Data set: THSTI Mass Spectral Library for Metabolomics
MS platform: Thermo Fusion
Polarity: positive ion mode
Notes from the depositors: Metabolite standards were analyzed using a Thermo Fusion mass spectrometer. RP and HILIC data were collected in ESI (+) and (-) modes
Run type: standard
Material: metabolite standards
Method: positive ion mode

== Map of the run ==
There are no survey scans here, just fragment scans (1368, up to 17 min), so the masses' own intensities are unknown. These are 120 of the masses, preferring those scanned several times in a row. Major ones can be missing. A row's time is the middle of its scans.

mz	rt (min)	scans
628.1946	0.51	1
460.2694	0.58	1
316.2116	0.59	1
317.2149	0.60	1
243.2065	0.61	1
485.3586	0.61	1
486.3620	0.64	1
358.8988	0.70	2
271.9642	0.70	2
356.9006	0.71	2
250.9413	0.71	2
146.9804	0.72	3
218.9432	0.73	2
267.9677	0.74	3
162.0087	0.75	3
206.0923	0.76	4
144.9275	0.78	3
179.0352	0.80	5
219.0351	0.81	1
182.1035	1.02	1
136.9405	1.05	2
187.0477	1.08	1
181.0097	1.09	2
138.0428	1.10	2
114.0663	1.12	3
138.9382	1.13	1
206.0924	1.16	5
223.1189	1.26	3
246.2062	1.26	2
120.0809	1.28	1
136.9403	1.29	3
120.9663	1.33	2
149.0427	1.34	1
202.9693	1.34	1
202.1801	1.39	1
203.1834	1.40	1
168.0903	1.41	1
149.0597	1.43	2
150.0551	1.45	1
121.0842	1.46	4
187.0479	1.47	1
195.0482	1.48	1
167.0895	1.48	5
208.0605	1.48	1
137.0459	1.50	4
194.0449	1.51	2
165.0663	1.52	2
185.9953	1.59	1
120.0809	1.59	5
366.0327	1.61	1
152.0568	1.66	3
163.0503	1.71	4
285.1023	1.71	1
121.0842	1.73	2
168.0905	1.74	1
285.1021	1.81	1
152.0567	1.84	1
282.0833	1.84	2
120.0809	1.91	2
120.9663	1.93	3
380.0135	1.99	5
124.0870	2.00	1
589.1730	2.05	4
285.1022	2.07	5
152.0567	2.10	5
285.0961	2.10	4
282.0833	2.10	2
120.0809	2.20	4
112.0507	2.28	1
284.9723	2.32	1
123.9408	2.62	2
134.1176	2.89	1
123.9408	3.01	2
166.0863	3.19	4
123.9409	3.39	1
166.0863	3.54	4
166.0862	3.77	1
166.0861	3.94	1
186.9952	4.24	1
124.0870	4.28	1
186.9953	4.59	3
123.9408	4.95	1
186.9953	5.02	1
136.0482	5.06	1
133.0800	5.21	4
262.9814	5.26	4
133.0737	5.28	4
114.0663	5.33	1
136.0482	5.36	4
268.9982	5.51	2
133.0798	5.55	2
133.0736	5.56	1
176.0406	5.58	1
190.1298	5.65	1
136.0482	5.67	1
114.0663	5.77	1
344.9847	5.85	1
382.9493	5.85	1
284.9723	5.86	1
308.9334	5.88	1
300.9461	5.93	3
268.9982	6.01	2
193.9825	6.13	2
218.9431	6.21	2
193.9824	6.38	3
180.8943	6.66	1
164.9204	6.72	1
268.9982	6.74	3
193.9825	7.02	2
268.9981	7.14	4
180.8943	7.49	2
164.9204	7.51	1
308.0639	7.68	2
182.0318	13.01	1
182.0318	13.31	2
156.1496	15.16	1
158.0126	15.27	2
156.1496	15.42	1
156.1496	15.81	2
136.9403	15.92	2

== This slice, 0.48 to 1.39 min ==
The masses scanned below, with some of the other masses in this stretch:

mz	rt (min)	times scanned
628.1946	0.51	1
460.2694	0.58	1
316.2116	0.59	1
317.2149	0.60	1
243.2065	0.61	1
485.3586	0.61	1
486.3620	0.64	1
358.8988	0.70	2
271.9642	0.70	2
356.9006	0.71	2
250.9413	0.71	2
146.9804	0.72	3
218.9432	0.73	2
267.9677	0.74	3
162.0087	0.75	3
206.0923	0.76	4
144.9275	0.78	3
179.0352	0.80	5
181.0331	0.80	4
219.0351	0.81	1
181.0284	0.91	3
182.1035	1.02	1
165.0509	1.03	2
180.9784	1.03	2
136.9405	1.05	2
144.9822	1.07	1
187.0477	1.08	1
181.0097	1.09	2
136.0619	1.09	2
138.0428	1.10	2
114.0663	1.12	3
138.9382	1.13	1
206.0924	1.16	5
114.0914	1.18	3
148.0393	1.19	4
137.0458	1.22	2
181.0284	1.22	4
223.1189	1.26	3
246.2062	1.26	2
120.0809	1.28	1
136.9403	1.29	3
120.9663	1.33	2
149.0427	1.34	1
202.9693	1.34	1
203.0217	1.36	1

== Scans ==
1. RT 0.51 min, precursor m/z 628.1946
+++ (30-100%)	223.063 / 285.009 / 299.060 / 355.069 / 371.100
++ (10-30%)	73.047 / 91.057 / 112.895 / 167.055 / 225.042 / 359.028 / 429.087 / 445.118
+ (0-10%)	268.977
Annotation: Likely siloxane background ion.

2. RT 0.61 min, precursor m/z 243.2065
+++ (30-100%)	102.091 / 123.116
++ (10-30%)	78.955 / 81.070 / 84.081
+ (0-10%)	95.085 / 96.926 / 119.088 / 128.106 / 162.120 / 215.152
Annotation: Best ion formula, uncertain: C13H27N2O2+.
Assigned peaks: 128.106 C7H14NO+ | 123.116 C9H15+ | 102.091 C5H12NO+ | 95.085 C7H11+ | 84.081 C5H10N+ | 81.070 C6H9+

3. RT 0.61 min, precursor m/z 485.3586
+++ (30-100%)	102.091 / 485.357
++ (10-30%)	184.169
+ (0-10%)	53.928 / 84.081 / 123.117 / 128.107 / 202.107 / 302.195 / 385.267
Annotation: C26H49N2O6+; most likely C26H48N2O6 as [M+H]+. No structure assigned. Likely class: Piperidines.
Possible structures for C26H48N2O6 [M+H]+ (probability): 0.49 CC1(C)CC(OC(=O)CCC(=O)OC2CC(C)(C)N(CCO)C(C)(C)C2)CC(C)(C)N1CCO | 0.05 CCON1C(C)(C)CC(OC(=O)CCC(=O)OC2CC(C)(C)N(OCC)C(C)(C)C2)CC1(C)C | 0.46 other
Assigned peaks: 485.357 C26H49N2O6+ (precursor) | 202.107 C9H16NO4+ | 184.169 C11H22NO+ | 128.107 C7H14NO+ | 123.117 C9H15+ | 102.091 C5H12NO+ | 84.081 C5H10N+

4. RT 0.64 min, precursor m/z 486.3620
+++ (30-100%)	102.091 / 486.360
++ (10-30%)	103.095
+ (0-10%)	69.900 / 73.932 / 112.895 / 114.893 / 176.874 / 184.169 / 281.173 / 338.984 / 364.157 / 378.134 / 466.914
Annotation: Small ions: 102.091 C5H12NO+.

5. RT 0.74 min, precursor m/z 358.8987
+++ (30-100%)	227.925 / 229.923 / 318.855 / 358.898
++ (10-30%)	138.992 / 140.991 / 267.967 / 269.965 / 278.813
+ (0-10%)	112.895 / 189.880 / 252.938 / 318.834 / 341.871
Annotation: Likely inorganic or metal-containing ion.

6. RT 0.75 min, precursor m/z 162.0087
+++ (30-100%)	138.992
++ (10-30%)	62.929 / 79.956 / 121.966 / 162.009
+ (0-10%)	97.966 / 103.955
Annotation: Likely inorganic or metal-containing ion.

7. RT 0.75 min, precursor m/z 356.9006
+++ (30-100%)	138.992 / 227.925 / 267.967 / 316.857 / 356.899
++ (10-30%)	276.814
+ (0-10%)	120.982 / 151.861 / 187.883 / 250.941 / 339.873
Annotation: Likely inorganic or metal-containing ion.

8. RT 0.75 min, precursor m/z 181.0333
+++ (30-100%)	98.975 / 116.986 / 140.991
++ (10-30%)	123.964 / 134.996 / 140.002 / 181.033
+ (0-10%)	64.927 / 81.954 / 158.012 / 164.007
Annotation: Likely inorganic or metal-containing ion.

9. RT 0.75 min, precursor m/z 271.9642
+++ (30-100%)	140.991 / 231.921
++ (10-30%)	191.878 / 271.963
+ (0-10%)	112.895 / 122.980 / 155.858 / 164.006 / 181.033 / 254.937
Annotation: Likely inorganic or metal-containing ion.

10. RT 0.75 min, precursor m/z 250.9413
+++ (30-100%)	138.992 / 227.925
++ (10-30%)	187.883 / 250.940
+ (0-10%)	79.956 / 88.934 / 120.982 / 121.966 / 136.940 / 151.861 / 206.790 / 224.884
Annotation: Likely inorganic or metal-containing ion.

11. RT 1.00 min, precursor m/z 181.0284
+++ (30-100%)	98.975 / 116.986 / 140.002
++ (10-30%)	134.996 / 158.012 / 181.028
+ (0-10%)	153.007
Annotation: Probably not a sample metabolite as such: calcium adduct ion, CaC6H9N2O2+.

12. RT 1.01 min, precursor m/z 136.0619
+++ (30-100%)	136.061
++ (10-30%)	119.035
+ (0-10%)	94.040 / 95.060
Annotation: Composition C5H6N5+; not identified further.
Assigned peaks: 136.061 C5H6N5+ (precursor) | 119.035 C5H3N4+ (NH3 lost) | 94.040 C4H4N3+ (CH2N2 lost)

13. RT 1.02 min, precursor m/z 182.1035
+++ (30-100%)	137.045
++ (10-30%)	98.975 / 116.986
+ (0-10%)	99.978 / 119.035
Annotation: Precursor loses C2H7N to 137.045. Small ions: 137.045 C5H5N4O+.

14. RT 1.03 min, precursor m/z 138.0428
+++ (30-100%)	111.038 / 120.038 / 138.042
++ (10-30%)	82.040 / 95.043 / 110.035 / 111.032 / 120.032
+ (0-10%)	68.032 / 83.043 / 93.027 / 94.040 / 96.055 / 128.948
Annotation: Precursor loses H2O to 120.032, HCN to 111.032. Small ions: 82.040 C3H4N3+.

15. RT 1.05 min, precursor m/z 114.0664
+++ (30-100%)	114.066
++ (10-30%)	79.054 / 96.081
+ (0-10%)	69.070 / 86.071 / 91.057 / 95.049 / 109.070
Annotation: Best ion formula, uncertain: C4H8N3O+.

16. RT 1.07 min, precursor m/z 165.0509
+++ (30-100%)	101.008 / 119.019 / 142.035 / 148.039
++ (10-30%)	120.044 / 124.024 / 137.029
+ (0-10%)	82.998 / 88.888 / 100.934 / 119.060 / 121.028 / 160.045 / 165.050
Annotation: Probably not a sample metabolite as such: magnesium adduct ion, MgC6H9N2O2+.

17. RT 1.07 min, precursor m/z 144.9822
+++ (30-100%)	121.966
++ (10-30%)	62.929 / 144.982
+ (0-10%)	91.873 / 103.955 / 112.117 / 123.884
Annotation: Likely inorganic or metal-containing ion. This scan alone may not settle the call.

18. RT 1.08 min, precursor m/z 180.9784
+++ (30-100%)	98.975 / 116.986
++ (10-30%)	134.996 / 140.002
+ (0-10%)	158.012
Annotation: Likely inorganic or metal-containing ion.

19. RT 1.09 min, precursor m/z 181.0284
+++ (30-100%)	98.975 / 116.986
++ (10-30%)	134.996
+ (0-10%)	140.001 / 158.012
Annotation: Probably not a sample metabolite as such: calcium adduct ion, CaC6H9N2O2+.

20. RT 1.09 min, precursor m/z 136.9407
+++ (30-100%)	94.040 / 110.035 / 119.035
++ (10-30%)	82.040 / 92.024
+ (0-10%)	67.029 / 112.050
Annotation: No annotation.

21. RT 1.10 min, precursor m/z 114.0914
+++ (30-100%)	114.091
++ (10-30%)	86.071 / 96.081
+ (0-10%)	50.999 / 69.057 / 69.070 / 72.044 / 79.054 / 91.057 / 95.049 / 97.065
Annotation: Tentatively Caprolactam, OC1=NCCCCC1 (C6H11NO, [M+H]+).
Possible structures (probability): 0.53 Caprolactam, OC1=NCCCCC1 as [M+H]+ | 0.13 Aminocaproic acid, NCCCCCC(=O)O as [M+H-H2O]+ | 0.06 Cyclohexanone oxime, ON=C1CCCCC1 as [M+H]+ | 0.28 other
Assigned peaks: 114.091 C6H12NO+ (precursor) | 97.065 C6H9O+ (NH3 lost) | 96.081 C6H10N+ (H2O lost) | 79.054 C6H7+ (H2O + NH3 lost) | 72.044 C3H6NO+ (C3H6 lost) | 69.070 C5H9+ (CH3NO lost)

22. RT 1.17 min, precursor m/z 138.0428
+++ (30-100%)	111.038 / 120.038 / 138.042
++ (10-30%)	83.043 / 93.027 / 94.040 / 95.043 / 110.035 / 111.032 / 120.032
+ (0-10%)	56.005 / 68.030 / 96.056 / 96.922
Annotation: Precursor loses H2O to 120.032, HCN to 111.032. Small ions: 110.035 C4H4N3O+, 94.040 C4H4N3+.

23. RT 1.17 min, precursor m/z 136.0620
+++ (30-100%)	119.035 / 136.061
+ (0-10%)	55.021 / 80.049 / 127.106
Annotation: Composition C5H6N5+; not identified further.
Assigned peaks: 136.061 C5H6N5+ (precursor) | 119.035 C5H3N4+ (NH3 lost)

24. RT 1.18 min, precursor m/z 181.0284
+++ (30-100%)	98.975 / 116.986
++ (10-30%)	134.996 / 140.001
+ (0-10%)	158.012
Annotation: Probably not a sample metabolite as such: calcium adduct ion, CaC6H9N2O2+.

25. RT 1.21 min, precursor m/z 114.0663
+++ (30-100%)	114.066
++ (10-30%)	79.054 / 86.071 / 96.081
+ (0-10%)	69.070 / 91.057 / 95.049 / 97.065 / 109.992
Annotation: Best ion formula, uncertain: C4H8N3O+.

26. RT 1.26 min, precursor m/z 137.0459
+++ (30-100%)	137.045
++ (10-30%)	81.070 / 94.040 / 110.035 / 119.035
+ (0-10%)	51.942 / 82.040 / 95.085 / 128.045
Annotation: Tentatively Hypoxanthine, Oc1ncnc2nc[nH]c12 (C5H4N4O, [M+H]+). Likely class: Imidazopyrimidines.
Possible structures for C5H4N4O [M+H]+ (probability): 0.68 Hypoxanthine, Oc1ncnc2nc[nH]c12 | 0.07 Allopurinol, Oc1ncnc2n[nH]cc12 | 0.25 other
Assigned peaks: 137.045 C5H5N4O+ (precursor) | 119.035 C5H3N4+ (H2O lost) | 110.035 C4H4N3O+ (HCN lost) | 94.040 C4H4N3+ (HNCO lost) | 82.040 C3H4N3+ (C2HNO lost)

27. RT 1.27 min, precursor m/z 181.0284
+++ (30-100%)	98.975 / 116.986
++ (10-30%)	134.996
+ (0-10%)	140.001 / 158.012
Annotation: Probably not a sample metabolite as such: calcium adduct ion, CaC6H9N2O2+.

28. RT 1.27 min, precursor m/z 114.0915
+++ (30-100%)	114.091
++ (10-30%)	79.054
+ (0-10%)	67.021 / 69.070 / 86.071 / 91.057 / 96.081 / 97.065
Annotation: Composition C6H12NO+; not identified further.
Assigned peaks: 114.091 C6H12NO+ (precursor) | 97.065 C6H9O+ (NH3 lost) | 96.081 C6H10N+ (H2O lost) | 79.054 C6H7+ (H2O + NH3 lost) | 69.070 C5H9+ (CH3NO lost)

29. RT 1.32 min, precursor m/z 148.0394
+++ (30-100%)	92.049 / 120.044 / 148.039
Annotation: C8H6NO2+; most likely C8H5NO2 as [M+H]+. No structure assigned.
Assigned peaks: 148.039 C8H6NO2+ (precursor) | 120.044 C7H6NO+ (CO lost) | 92.049 C6H6N+ (C2O2 lost)

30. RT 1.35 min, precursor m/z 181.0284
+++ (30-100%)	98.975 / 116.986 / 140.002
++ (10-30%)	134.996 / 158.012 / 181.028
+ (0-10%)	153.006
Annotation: Probably not a sample metabolite as such: calcium adduct ion, CaC6H9N2O2+.

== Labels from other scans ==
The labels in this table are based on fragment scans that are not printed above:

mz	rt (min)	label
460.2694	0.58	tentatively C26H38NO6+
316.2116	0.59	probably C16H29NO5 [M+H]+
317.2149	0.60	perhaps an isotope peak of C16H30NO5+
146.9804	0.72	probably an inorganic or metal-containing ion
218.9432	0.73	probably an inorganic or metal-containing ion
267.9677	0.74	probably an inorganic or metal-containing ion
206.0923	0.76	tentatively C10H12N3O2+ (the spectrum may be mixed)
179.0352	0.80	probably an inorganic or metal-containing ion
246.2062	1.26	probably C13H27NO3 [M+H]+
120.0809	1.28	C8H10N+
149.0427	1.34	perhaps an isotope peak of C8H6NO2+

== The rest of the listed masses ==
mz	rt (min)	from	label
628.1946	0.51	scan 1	probably a siloxane background ion
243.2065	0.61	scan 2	tentatively C13H27N2O2+
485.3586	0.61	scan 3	probably C26H48N2O6 [M+H]+
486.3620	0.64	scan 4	no label
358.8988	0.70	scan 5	probably an inorganic or metal-containing ion
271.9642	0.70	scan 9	probably an inorganic or metal-containing ion
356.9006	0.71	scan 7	probably an inorganic or metal-containing ion
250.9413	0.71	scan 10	probably an inorganic or metal-containing ion
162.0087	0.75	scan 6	probably an inorganic or metal-containing ion
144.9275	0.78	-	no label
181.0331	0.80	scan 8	probably an inorganic or metal-containing ion
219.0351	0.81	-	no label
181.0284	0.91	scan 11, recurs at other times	probably a calcium adduct ion (perhaps background, or a peak's tail)
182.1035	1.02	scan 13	no label
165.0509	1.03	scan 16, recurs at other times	probably a magnesium adduct ion (perhaps background, or a peak's tail)
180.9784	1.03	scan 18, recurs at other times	probably an inorganic or metal-containing ion (perhaps background, or a peak's tail)
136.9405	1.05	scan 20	no label
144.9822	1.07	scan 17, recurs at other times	probably an inorganic or metal-containing ion (perhaps background, or a peak's tail)
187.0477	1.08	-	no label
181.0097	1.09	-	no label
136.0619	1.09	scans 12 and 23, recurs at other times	C5H6N5+ (perhaps background, or a peak's tail)
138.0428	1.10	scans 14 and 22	no label
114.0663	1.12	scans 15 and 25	tentatively C4H8N3O+
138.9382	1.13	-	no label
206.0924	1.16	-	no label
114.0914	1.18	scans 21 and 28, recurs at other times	tentatively Caprolactam, C6H11NO [M+H]+, usually a lab contaminant (perhaps background, or a peak's tail)
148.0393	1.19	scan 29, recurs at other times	probably C8H5NO2 [M+H]+ (perhaps background, or a peak's tail)
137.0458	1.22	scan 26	tentatively Hypoxanthine, C5H4N4O [M+H]+
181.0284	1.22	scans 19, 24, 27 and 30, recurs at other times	probably a calcium adduct ion (perhaps background, or a peak's tail)
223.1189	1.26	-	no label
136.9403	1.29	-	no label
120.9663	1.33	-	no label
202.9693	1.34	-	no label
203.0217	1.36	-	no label